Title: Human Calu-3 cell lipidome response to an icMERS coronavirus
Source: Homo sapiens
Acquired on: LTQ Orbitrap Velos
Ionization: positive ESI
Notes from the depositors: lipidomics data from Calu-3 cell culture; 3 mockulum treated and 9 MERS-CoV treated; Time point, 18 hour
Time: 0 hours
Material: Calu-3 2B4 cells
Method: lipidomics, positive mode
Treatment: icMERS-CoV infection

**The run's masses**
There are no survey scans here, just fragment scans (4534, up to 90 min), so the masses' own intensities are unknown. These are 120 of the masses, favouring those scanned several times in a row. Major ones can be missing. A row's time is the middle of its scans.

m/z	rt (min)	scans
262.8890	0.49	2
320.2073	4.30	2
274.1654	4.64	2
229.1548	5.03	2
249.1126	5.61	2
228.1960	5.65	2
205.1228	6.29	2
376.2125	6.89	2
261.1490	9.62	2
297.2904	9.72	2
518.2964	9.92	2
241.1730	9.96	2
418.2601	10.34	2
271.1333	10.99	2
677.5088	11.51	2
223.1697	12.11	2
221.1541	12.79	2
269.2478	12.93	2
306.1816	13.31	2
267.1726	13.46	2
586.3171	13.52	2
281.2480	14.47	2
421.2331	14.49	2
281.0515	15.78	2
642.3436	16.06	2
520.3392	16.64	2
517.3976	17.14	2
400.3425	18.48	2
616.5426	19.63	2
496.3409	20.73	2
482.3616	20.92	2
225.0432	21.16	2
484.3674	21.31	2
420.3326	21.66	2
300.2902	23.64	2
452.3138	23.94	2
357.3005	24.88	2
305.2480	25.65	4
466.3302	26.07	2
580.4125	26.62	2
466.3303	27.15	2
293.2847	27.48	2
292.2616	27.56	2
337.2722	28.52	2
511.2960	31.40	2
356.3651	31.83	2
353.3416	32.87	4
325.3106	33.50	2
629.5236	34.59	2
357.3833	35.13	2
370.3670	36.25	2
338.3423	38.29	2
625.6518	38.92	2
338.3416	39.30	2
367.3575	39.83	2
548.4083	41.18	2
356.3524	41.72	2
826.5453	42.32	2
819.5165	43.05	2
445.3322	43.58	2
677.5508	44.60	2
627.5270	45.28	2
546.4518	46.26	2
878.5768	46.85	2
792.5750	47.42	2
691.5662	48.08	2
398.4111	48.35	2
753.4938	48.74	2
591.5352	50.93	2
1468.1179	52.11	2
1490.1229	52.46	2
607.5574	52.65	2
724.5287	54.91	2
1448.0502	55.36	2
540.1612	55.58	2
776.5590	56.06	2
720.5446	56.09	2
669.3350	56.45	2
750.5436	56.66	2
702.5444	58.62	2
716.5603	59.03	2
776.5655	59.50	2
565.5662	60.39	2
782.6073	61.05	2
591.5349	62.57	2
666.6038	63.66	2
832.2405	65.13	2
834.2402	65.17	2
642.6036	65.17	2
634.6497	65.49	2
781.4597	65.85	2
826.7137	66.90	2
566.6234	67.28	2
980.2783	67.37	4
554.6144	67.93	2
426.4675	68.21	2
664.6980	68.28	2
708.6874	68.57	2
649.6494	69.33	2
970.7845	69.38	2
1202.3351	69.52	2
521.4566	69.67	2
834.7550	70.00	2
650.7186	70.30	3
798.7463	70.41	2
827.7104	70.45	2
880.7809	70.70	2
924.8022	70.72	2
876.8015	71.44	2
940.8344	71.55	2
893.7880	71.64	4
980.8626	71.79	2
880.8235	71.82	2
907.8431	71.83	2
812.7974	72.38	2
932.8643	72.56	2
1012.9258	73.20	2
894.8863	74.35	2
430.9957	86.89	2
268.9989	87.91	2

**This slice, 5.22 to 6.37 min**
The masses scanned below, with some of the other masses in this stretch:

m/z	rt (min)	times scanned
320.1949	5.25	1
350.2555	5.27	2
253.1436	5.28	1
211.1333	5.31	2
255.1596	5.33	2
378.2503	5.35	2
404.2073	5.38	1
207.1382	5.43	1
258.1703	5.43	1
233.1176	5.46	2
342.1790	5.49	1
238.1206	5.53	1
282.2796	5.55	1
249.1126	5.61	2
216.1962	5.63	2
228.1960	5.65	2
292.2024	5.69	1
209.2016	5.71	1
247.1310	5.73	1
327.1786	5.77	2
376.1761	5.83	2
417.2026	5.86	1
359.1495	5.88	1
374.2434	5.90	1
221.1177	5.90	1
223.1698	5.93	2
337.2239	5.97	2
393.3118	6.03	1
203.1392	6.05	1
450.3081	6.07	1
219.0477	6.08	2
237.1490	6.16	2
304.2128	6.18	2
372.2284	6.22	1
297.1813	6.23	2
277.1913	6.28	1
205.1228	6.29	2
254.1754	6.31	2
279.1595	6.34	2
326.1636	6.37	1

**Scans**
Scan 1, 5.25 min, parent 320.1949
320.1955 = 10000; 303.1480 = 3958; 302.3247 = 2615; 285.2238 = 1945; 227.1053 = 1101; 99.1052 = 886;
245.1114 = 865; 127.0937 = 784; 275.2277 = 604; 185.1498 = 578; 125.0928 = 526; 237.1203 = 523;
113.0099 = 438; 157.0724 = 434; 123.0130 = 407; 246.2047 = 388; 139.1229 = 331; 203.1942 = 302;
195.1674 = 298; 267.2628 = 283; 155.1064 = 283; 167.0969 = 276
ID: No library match. Formula: undetermined. By mass alone: 139.1229 C8H15N2+.

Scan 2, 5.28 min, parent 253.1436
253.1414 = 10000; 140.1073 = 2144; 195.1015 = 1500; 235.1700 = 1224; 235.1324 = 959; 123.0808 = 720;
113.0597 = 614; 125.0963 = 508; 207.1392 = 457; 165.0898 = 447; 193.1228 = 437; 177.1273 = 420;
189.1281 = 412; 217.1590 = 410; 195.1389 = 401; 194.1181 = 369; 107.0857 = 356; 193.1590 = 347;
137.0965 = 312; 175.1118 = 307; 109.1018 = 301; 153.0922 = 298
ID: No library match. Formula: undetermined. Neutral losses: H2O to 235.1324, CH2O2 to 207.1392, C2H4O2 to 193.1228, CH2O2 + H2O to 189.1281. By mass alone: 137.0965 C9H13O+, 125.0963 C8H13O+, 123.0808 C8H11O+, 113.0597 C6H9O2+, 109.1018 C8H13+, 107.0857 C8H11+.

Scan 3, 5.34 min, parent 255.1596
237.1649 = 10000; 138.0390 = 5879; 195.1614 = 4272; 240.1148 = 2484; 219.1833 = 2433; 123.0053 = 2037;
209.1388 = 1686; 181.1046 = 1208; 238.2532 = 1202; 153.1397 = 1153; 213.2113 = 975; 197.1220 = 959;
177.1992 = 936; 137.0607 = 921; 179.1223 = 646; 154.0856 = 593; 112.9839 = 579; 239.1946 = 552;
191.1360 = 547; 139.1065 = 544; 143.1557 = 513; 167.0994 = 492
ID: Tentative composition C14H23O4+. A better scan would help confirm this. Some main peaks are unassigned, so the spectrum may be mixed.

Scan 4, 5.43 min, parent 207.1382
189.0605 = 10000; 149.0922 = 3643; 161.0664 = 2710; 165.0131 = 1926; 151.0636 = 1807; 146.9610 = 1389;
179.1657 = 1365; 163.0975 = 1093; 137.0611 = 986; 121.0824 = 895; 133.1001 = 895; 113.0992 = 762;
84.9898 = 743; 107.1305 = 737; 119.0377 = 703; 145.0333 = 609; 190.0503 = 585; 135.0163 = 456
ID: Composition C13H19O2+; not identified further. A better scan would help confirm this. Some main peaks are unassigned, so the spectrum may be mixed.

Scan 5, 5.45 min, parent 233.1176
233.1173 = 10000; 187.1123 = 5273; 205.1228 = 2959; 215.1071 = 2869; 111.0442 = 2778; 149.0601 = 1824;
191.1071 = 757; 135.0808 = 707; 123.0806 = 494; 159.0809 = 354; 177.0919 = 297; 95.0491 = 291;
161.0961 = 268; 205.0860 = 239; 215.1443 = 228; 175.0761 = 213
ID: Likely formula C14H16O3 ([M+H]+, ion C14H17O3+).
Peak assignments:
- 95.0491 C6H7O+
- 111.0442 C6H7O2+
- 123.0806 C8H11O+
- 135.0808 C9H11O+ loss of C5H6O2
- 149.0601 C9H9O2+ loss of C5H8O
- 159.0809 C11H11O+ loss of C3H6O2
- 161.0961 C11H13O+ loss of C3H4O2
- 175.0761 C11H11O2+ loss of C3H6O
- 177.0919 C11H13O2+ loss of C3H4O
- 187.1123 C13H15O+ loss of CH2O2
- 191.1071 C12H15O2+ loss of C2H2O
- 205.0860 C12H13O3+ loss of C2H4
- 205.1228 C13H17O2+ loss of CO
- 215.1071 C14H15O2+ loss of H2O
- 233.1173 C14H17O3+ precursor

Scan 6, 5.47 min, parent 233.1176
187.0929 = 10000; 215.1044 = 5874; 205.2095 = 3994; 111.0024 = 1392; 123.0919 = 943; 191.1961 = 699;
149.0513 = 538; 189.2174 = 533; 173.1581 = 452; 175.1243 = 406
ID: Composition C14H17O3+; not identified further. A better scan would help confirm this. Some main peaks are unassigned, so the spectrum may be mixed.

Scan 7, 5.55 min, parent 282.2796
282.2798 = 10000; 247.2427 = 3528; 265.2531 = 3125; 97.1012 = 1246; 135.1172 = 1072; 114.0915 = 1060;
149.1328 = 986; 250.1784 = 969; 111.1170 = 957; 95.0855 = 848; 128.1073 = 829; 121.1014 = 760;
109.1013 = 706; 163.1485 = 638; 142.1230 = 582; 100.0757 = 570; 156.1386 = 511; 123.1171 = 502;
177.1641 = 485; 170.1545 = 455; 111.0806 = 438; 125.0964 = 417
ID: Tentatively the lipid FA 18:1 amide (C18H35NO, [M+H]+).
Peak assignments:
- 95.0855 C7H11+
- 97.1012 C7H13+
- 100.0757 C5H10NO+
- 109.1013 C8H13+
- 111.0806 C7H11O+
- 111.1170 C8H15+
- 114.0915 C6H12NO+
- 121.1014 C9H13+
- 123.1171 C9H15+
- 125.0964 C8H13O+
- 128.1073 C7H14NO+
- 135.1172 C10H15+
- 142.1230 C8H16NO+
- 149.1328 C11H17+
- 156.1386 C9H18NO+
- 170.1545 C10H20NO+
- 247.2427 C18H31+ loss of H2O + NH3
- 265.2531 C18H33O+ loss of NH3
- 282.2798 C18H36NO+ precursor

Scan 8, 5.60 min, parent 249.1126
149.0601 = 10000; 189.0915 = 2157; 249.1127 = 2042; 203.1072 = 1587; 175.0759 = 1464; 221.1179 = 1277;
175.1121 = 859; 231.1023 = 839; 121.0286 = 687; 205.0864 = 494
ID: Composition C14H17O4+; not identified further.
Peak assignments:
- 121.0286 C7H5O2+
- 149.0601 C9H9O2+
- 175.0759 C11H11O2+ loss of C3H6O2
- 175.1121 C12H15O+ loss of C2H2O3
- 189.0915 C12H13O2+ loss of C2H4O2
- 203.1072 C13H15O2+ loss of CH2O2
- 205.0864 C12H13O3+ loss of C2H4O
- 221.1179 C13H17O3+ loss of CO
- 231.1023 C14H15O3+ loss of H2O
- 249.1127 C14H17O4+ precursor

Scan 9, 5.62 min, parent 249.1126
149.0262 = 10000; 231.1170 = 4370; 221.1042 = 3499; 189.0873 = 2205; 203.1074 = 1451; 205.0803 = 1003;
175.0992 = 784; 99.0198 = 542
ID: Composition C14H17O4+; not identified further. A better scan would help confirm this. Some main peaks are unassigned, so the spectrum may be mixed.

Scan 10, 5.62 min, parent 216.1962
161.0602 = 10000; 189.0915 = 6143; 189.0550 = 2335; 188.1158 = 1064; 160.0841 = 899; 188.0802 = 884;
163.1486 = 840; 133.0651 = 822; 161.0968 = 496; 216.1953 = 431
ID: Composition C12H26NO2+; not identified further. Some main peaks are unassigned, so the spectrum may be mixed.

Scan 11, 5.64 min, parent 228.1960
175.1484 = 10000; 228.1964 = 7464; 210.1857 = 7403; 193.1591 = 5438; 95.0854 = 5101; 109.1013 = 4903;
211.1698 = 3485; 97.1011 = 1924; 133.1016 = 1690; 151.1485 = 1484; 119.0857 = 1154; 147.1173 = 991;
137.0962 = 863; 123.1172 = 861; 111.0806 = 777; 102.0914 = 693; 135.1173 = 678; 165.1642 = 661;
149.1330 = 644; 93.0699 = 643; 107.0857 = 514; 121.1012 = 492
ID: Composition C13H26NO2+; not identified further. Class: Fatty Acyls.
Peak assignments:
- 93.0699 C7H9+
- 95.0854 C7H11+
- 97.1011 C7H13+
- 102.0914 C5H12NO+
- 107.0857 C8H11+
- 109.1013 C8H13+
- 111.0806 C7H11O+
- 119.0857 C9H11+
- 121.1012 C9H13+
- 123.1172 C9H15+
- 133.1016 C10H13+
- 135.1173 C10H15+
- 147.1173 C11H15+
- 149.1330 C11H17+
- 151.1485 C11H19+ loss of C2H7NO2
- 165.1642 C12H21+ loss of CH5NO2
- 175.1484 C13H19+ loss of 2 H2O + NH3
- 193.1591 C13H21O+ loss of H2O + NH3
- 210.1857 C13H24NO+ loss of H2O
- 211.1698 C13H23O2+ loss of NH3
- 228.1964 C13H26NO2+ precursor

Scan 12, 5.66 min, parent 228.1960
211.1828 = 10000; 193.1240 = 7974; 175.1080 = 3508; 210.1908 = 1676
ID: Tentative composition C13H26NO2+. Some main peaks are unassigned, so the spectrum may be mixed.

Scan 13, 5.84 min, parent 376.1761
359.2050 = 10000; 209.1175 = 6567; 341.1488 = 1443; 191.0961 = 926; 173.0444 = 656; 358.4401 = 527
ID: Tentative composition C20H26NO6+. A better scan would help confirm this. Some main peaks are unassigned, so the spectrum may be mixed.

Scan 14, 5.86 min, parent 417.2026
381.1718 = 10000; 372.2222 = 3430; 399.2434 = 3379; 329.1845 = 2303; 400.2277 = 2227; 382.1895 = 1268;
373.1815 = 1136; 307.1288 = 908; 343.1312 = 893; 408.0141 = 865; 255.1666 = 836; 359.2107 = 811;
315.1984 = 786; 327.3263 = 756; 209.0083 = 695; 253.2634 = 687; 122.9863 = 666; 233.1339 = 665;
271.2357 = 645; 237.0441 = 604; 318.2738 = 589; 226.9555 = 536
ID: Tentative composition C22H29N2O6+. Another ion of the same compound would help confirm this. Some main peaks are unassigned, so the spectrum may be mixed.

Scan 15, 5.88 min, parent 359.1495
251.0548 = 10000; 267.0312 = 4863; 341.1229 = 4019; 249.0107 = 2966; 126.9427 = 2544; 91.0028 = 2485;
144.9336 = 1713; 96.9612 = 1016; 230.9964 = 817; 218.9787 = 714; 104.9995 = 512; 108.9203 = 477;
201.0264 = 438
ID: Tentative composition C20H23O6+. Some main peaks are unassigned, so the spectrum may be mixed.

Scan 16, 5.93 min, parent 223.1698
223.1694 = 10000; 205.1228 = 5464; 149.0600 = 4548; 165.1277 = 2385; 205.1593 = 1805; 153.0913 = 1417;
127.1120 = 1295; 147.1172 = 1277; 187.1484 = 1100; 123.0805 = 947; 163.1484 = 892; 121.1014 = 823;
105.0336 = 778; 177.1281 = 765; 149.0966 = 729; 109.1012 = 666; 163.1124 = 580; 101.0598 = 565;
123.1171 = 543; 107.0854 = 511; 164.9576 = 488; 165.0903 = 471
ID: Likely formula C14H22O2 ([M+H]+, ion C14H23O2+).
Peak assignments:
- 101.0598 C5H9O2+
- 105.0336 C7H5O+
- 107.0854 C8H11+
- 109.1012 C8H13+
- 121.1014 C9H13+
- 123.0805 C8H11O+
- 123.1171 C9H15+
- 127.1120 C8H15O+ loss of C6H8O
- 147.1172 C11H15+ loss of C3H8O2
- 149.0966 C10H13O+ loss of C4H10O
- 153.0913 C9H13O2+ loss of C5H10
- 163.1124 C11H15O+ loss of C3H8O
- 163.1484 C12H19+ loss of C2H4O2
- 165.1277 C11H17O+ loss of C3H6O
- 177.1281 C12H17O+ loss of C2H6O
- 187.1484 C14H19+ loss of 2 H2O
- 205.1593 C14H21O+ loss of H2O
- 223.1694 C14H23O2+ precursor

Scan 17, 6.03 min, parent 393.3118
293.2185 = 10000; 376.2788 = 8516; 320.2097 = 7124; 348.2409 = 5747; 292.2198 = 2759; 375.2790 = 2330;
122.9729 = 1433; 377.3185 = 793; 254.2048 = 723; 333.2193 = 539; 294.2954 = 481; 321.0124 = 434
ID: Tentative composition C23H41N2O3+. A better scan would help confirm this. Some main peaks are unassigned, so the spectrum may be mixed.

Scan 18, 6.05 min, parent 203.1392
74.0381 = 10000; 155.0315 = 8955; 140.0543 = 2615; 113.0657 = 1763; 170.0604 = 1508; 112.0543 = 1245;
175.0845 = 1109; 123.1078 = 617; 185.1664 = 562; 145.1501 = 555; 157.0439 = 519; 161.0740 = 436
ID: Tentative composition C9H19N2O3+. A better scan would help confirm this. Some main peaks are unassigned, so the spectrum may be mixed.

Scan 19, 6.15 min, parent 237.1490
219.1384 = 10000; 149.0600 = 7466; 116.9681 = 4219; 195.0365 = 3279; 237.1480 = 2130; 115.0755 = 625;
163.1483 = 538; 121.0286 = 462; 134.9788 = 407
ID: Likely formula C14H20O3 ([M+H]+, ion C14H21O3+). Class: Organooxygen compounds.
Peak assignments:
- 115.0755 C6H11O2+
- 121.0286 C7H5O2+
- 149.0600 C9H9O2+ loss of C5H12O
- 163.1483 C12H19+ loss of C2H2O3
- 219.1384 C14H19O2+ loss of H2O
- 237.1480 C14H21O3+ precursor

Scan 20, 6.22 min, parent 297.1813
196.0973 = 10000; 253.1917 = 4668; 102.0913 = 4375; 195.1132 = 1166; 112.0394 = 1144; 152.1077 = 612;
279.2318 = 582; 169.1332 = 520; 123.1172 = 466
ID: Composition C15H25N2O4+; not identified further.
Peak assignments:
- 102.0913 C5H12NO+
- 112.0394 C5H6NO2+
- 123.1172 C9H15+
- 152.1077 C9H14NO+
- 169.1332 C9H17N2O+
- 195.1132 C10H15N2O2+
- 196.0973 C10H14NO3+
- 253.1917 C14H25N2O2+ loss of CO2

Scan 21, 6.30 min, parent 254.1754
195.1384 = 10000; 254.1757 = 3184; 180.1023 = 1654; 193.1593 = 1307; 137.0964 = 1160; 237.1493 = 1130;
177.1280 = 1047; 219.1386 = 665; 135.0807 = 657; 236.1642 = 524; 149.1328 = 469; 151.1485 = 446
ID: Composition C14H24NO3+; not identified further.
Peak assignments:
- 135.0807 C9H11O+
- 137.0964 C9H13O+
- 149.1328 C11H17+
- 151.1485 C11H19+
- 177.1280 C12H17O+ loss of C2H7NO2
- 180.1023 C10H14NO2+ loss of C4H10O
- 193.1593 C13H21O+ loss of CH3NO2
- 195.1384 C12H19O2+ loss of C2H5NO
- 219.1386 C14H19O2+ loss of H2O + NH3
- 236.1642 C14H22NO2+ loss of H2O
- 237.1493 C14H21O3+ loss of NH3
- 254.1757 C14H24NO3+ precursor

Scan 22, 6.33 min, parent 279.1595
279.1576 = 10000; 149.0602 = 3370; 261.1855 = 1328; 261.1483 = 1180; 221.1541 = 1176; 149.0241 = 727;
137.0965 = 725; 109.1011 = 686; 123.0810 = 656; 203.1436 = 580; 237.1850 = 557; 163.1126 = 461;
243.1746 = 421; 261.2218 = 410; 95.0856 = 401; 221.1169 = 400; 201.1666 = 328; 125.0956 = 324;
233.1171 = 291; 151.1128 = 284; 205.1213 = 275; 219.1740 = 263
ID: Composition C16H23O4+; not identified further.
Possible structures for C16H22O4 [M+H]+ (probability):
- Dibutyl phthalate, CCCCOC(=O)c1ccccc1C(=O)OCCCC (0.15)
- something else (0.85)
Peak assignments:
- 95.0856 C7H11+
- 109.1011 C8H13+
- 123.0810 C8H11O+
- 125.0956 C8H13O+
- 137.0965 C9H13O+
- 149.0241 C8H5O3+
- 149.0602 C9H9O2+
- 151.1128 C10H15O+
- 163.1126 C11H15O+
- 203.1436 C14H19O+ loss of C2H4O3
- 221.1169 C13H17O3+ loss of C3H6O
- 221.1541 C14H21O2+ loss of C2H2O2
- 233.1171 C14H17O3+ loss of C2H6O
- 261.1483 C16H21O3+ loss of H2O
- 279.1576 C16H23O4+ precursor

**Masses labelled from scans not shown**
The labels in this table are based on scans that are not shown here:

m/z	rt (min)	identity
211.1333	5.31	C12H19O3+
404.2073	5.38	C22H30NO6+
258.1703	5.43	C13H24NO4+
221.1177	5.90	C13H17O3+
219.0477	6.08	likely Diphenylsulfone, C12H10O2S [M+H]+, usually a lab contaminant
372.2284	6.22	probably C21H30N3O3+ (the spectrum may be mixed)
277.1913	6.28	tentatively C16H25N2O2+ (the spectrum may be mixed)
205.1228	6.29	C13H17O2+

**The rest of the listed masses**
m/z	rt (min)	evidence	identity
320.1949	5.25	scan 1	unlabelled
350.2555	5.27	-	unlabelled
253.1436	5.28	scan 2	unlabelled
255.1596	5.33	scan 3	tentatively C14H23O4+ (the spectrum may be mixed)
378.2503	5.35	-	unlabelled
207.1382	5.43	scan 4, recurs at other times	probably C13H19O2+ (the spectrum may be mixed) (perhaps background, or a peak's tail)
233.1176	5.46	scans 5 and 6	probably C14H16O3 [M+H]+
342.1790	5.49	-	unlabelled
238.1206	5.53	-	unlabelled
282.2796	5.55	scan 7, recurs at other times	tentatively FA 18:1 amide, C18H35NO [M+H]+, usually a lab contaminant (perhaps background, or a peak's tail)
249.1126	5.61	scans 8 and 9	C14H17O4+
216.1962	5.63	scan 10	probably C12H26NO2+ (the spectrum may be mixed)
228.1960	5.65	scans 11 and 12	C13H26NO2+
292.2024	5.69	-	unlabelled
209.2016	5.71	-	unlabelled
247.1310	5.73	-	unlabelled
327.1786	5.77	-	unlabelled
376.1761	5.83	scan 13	tentatively C20H26NO6+ (the spectrum may be mixed)
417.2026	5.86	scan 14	tentatively C22H29N2O6+ (the spectrum may be mixed)
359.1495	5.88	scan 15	tentatively C20H23O6+ (the spectrum may be mixed)
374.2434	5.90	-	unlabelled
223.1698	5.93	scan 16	probably C14H22O2 [M+H]+
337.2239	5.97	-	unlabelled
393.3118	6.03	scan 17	tentatively C23H41N2O3+ (the spectrum may be mixed)
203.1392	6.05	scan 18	tentatively C9H19N2O3+ (the spectrum may be mixed)
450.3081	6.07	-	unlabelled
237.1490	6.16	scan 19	probably C14H20O3 [M+H]+
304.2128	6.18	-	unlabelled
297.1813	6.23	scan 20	C15H25N2O4+
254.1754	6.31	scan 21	C14H24NO3+
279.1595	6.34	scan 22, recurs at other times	C16H23O4+ (perhaps background, or a peak's tail)
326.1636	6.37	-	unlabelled